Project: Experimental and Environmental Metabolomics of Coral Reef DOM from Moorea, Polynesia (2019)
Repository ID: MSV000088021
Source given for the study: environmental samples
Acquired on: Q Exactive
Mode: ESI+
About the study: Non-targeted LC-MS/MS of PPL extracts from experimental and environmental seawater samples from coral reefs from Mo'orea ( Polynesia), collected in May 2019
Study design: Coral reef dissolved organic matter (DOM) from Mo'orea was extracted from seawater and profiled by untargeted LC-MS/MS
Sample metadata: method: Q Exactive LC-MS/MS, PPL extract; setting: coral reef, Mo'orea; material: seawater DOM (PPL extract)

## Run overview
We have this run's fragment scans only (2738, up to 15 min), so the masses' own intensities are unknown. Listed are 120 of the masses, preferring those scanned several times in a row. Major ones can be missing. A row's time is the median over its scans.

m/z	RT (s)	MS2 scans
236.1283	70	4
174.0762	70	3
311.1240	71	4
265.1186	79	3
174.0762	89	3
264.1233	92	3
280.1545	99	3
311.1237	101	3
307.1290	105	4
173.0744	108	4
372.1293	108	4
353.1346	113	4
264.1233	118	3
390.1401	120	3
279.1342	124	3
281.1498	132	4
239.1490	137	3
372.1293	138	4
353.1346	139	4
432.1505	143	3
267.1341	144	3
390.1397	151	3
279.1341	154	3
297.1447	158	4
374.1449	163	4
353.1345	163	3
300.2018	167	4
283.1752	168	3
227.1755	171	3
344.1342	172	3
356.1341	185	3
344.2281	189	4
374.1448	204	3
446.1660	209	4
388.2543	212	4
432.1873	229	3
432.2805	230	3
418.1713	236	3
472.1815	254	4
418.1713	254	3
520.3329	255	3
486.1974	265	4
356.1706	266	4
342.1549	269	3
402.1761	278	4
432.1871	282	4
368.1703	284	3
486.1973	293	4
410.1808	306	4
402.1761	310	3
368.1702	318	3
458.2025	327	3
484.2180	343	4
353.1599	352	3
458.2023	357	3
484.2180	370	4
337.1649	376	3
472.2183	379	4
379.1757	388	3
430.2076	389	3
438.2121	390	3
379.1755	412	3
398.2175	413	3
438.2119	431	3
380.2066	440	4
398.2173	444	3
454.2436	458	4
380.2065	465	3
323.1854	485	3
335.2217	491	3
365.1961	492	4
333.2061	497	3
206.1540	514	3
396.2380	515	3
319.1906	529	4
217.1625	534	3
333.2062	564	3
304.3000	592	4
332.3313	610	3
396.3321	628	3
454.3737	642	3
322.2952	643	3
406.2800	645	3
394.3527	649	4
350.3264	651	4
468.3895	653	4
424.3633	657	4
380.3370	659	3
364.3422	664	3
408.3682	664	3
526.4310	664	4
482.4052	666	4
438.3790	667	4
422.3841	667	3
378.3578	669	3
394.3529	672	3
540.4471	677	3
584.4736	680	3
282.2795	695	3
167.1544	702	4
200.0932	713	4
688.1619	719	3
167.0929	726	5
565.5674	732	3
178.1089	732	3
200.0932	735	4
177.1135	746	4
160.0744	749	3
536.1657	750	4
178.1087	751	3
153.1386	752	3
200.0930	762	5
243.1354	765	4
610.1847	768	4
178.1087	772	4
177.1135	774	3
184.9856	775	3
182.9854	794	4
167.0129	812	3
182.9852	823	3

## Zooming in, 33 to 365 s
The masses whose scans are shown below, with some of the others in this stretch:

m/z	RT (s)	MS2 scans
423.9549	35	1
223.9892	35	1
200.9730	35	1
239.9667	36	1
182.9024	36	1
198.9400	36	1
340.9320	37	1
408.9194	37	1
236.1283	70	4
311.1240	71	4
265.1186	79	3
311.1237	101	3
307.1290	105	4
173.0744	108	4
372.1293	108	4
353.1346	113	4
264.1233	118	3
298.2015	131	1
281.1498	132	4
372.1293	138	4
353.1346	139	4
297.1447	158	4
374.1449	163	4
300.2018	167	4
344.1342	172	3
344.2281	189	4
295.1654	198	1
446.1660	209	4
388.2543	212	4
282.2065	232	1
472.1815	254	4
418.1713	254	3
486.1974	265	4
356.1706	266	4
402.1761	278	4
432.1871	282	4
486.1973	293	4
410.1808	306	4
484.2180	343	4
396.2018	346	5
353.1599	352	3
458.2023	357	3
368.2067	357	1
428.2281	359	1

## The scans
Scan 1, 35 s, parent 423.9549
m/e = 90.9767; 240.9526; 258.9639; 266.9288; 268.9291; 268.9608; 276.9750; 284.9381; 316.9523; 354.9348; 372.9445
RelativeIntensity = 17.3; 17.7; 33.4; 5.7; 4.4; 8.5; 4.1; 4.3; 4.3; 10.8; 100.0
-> Reads as inorganic or metal-containing ion.

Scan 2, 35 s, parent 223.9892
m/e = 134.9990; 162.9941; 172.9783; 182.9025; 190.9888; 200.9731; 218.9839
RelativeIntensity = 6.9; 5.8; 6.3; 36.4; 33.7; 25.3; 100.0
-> Reads as inorganic or metal-containing ion.

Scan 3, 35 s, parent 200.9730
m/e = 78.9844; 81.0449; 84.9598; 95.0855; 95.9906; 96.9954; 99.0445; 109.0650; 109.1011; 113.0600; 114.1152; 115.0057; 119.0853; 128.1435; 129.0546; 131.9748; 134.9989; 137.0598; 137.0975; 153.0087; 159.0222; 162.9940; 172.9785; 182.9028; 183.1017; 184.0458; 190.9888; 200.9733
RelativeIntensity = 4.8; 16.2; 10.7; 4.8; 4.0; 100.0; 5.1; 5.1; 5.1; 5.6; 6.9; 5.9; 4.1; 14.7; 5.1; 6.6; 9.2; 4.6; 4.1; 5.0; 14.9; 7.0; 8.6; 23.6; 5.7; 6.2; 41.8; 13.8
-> Probably not a sample metabolite as such: calcium adduct ion, CaC8H3NO3+. This scan alone may not settle the call.

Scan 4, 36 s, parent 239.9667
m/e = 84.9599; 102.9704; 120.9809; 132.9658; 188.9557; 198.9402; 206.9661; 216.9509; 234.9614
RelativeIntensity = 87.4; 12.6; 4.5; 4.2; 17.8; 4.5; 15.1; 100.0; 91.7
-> Reads as inorganic or metal-containing ion.

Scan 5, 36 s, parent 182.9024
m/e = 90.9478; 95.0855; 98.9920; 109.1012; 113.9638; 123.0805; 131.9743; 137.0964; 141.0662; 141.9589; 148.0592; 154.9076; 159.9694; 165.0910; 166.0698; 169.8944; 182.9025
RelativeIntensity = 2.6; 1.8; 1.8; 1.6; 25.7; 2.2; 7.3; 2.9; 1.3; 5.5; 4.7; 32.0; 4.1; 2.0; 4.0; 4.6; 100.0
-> Reads as inorganic or metal-containing ion.

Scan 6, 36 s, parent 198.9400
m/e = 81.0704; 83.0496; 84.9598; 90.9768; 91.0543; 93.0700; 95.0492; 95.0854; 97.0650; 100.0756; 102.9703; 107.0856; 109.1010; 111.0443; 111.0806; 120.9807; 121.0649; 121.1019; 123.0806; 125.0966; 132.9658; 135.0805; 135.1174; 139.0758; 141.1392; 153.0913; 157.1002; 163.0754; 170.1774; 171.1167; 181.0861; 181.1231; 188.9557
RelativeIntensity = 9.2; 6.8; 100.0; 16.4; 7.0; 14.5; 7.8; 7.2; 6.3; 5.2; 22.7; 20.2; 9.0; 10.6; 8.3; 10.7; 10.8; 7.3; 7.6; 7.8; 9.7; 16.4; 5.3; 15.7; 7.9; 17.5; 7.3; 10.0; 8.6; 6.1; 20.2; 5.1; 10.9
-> Probably not a sample metabolite as such: calcium adduct ion, CaCH3O9+.

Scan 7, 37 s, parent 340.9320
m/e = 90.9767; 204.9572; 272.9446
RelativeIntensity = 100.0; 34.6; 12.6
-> Reads as inorganic or metal-containing ion.

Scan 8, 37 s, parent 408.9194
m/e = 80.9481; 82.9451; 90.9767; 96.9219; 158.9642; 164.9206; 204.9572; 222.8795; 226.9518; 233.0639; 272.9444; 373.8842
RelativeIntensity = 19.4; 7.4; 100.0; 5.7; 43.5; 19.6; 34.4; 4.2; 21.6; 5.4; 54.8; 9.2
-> Reads as inorganic or metal-containing ion.

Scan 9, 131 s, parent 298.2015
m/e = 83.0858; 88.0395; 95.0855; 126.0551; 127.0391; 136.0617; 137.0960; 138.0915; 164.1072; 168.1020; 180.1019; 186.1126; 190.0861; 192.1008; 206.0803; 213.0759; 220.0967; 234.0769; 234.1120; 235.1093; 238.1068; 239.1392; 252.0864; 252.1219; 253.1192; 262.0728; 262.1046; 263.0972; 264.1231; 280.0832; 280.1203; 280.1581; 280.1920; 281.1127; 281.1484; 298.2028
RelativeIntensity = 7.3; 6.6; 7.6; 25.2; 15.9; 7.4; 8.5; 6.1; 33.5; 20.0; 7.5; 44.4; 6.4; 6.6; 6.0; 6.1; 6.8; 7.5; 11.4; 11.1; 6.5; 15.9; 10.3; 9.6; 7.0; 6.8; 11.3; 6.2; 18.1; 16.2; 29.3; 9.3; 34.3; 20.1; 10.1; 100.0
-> Losses from the precursor: H2O to 280.1920. Ion formula C16H28NO4+; adduct and structure open. This scan alone may not settle the call.

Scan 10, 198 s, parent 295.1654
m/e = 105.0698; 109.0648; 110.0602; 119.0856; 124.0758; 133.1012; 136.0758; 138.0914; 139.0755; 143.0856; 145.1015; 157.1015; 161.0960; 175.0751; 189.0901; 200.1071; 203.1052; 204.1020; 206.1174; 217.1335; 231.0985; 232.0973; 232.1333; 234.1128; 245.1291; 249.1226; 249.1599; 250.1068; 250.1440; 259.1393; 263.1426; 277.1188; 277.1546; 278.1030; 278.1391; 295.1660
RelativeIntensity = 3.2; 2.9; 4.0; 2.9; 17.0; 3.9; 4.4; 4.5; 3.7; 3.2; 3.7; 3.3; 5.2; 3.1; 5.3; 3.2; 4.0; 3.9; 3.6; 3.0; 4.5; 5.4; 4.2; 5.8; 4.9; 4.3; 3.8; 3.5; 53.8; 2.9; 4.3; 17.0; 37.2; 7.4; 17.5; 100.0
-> Ion formula C15H23N2O4+; adduct and structure open.

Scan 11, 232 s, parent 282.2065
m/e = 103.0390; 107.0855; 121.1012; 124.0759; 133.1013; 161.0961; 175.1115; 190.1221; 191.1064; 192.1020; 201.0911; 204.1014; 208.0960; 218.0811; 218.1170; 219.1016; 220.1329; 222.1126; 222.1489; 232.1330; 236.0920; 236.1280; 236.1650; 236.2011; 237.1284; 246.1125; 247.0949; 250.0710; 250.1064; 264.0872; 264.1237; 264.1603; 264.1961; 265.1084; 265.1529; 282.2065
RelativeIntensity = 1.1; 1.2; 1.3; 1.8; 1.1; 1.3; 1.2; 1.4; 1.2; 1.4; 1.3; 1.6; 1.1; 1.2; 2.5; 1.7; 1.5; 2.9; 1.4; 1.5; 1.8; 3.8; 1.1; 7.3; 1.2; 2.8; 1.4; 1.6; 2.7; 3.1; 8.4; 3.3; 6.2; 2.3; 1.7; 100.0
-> Losses from the precursor: H2O to 264.1961, CH2O2 to 236.2011, C2H6O to 236.1650. Tentative composition C16H28NO3+.

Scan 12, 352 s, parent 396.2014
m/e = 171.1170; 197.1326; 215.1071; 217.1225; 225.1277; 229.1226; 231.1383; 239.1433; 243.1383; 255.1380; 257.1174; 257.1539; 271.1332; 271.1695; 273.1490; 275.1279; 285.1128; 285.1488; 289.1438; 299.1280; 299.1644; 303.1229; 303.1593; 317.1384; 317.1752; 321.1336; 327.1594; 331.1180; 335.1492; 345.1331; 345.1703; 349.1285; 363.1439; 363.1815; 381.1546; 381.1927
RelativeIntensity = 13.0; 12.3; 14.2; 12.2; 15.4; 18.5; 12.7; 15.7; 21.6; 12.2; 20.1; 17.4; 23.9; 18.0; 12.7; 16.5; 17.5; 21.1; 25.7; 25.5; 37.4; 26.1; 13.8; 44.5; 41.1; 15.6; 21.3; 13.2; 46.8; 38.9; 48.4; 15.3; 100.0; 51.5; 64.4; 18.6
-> C20H30NO7+; most likely C20H26O7 as [M+NH4]+. No structure assigned.

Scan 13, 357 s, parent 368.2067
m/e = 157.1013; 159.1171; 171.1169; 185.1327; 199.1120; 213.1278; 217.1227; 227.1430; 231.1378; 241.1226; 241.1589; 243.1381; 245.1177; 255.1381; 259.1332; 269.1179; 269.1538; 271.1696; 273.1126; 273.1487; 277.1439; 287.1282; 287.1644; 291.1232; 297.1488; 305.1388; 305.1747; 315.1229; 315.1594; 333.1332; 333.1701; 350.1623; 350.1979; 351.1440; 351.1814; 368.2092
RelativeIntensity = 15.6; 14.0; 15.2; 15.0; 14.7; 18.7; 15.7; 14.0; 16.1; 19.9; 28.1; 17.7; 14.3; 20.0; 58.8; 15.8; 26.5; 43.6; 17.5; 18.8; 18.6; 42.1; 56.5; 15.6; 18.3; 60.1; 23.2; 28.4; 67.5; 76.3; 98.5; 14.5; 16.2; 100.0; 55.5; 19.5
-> Losses from the precursor: NH3 to 351.1814, H2O + NH3 to 333.1701, C3H9NO2 to 277.1439. C19H30NO6+; most likely C19H26O6 as [M+NH4]+. No structure assigned.

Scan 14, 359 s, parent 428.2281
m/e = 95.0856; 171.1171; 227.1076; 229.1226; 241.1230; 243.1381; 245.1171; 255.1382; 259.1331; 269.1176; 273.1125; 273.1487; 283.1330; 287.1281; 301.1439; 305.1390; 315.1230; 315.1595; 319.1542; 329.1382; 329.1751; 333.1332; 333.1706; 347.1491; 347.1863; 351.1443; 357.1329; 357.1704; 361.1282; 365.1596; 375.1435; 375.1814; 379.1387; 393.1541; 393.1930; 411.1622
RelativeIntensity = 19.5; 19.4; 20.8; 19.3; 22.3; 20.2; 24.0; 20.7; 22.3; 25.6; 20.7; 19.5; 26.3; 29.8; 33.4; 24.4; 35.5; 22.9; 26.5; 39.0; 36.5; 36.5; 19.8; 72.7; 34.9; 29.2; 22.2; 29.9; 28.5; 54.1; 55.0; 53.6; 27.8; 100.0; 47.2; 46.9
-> C21H34NO8+; most likely C21H30O8 as [M+NH4]+. No structure assigned.

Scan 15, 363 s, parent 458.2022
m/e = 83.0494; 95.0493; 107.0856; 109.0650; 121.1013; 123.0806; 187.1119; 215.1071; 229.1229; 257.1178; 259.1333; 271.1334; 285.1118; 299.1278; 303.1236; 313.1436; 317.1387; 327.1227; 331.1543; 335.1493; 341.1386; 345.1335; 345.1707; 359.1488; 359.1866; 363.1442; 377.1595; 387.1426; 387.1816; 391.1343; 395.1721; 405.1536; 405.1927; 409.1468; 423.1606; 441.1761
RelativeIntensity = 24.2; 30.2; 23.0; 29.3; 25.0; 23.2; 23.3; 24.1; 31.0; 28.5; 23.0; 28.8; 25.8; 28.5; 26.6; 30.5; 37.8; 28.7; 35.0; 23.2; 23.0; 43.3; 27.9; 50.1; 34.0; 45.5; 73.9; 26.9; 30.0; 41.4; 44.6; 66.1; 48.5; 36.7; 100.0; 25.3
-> Losses from the precursor: NH3 to 441.1761. C21H32NO10+; most likely C21H28O10 as [M+NH4]+. No structure assigned.

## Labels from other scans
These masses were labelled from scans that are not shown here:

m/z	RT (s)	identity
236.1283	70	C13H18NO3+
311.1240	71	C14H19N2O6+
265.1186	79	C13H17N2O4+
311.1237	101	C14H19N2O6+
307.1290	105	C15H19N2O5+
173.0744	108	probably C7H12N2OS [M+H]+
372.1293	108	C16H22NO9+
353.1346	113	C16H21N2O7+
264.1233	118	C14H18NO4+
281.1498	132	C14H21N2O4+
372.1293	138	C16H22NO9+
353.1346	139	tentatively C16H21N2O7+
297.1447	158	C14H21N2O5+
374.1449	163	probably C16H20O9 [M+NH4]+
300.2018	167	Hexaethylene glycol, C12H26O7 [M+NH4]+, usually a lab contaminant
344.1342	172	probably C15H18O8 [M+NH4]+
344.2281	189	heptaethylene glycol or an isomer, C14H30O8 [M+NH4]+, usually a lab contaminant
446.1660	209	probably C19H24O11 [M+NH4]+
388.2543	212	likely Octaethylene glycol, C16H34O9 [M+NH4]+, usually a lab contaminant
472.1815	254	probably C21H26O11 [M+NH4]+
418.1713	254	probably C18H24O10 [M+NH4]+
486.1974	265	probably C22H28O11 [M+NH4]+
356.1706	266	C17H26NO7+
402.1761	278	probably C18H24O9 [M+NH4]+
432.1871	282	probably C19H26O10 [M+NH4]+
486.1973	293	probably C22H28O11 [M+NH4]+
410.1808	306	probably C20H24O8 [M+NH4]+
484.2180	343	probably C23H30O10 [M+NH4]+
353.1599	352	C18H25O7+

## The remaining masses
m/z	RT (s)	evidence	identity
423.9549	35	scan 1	probably an inorganic or metal-containing ion
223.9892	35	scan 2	probably an inorganic or metal-containing ion
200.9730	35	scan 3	probably a calcium adduct ion
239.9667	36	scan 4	probably an inorganic or metal-containing ion
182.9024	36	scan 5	probably an inorganic or metal-containing ion
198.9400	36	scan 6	probably a calcium adduct ion
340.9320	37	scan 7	probably an inorganic or metal-containing ion
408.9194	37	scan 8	probably an inorganic or metal-containing ion
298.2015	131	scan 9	probably C16H28NO4+
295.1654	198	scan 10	C15H23N2O4+
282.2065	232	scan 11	tentatively C16H28NO3+
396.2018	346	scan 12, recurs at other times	probably C20H26O7 [M+NH4]+ (perhaps background, or a peak's tail)
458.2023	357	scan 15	probably C21H28O10 [M+NH4]+
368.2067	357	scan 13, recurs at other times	probably C19H26O6 [M+NH4]+ (perhaps background, or a peak's tail)
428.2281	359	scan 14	probably C21H30O8 [M+NH4]+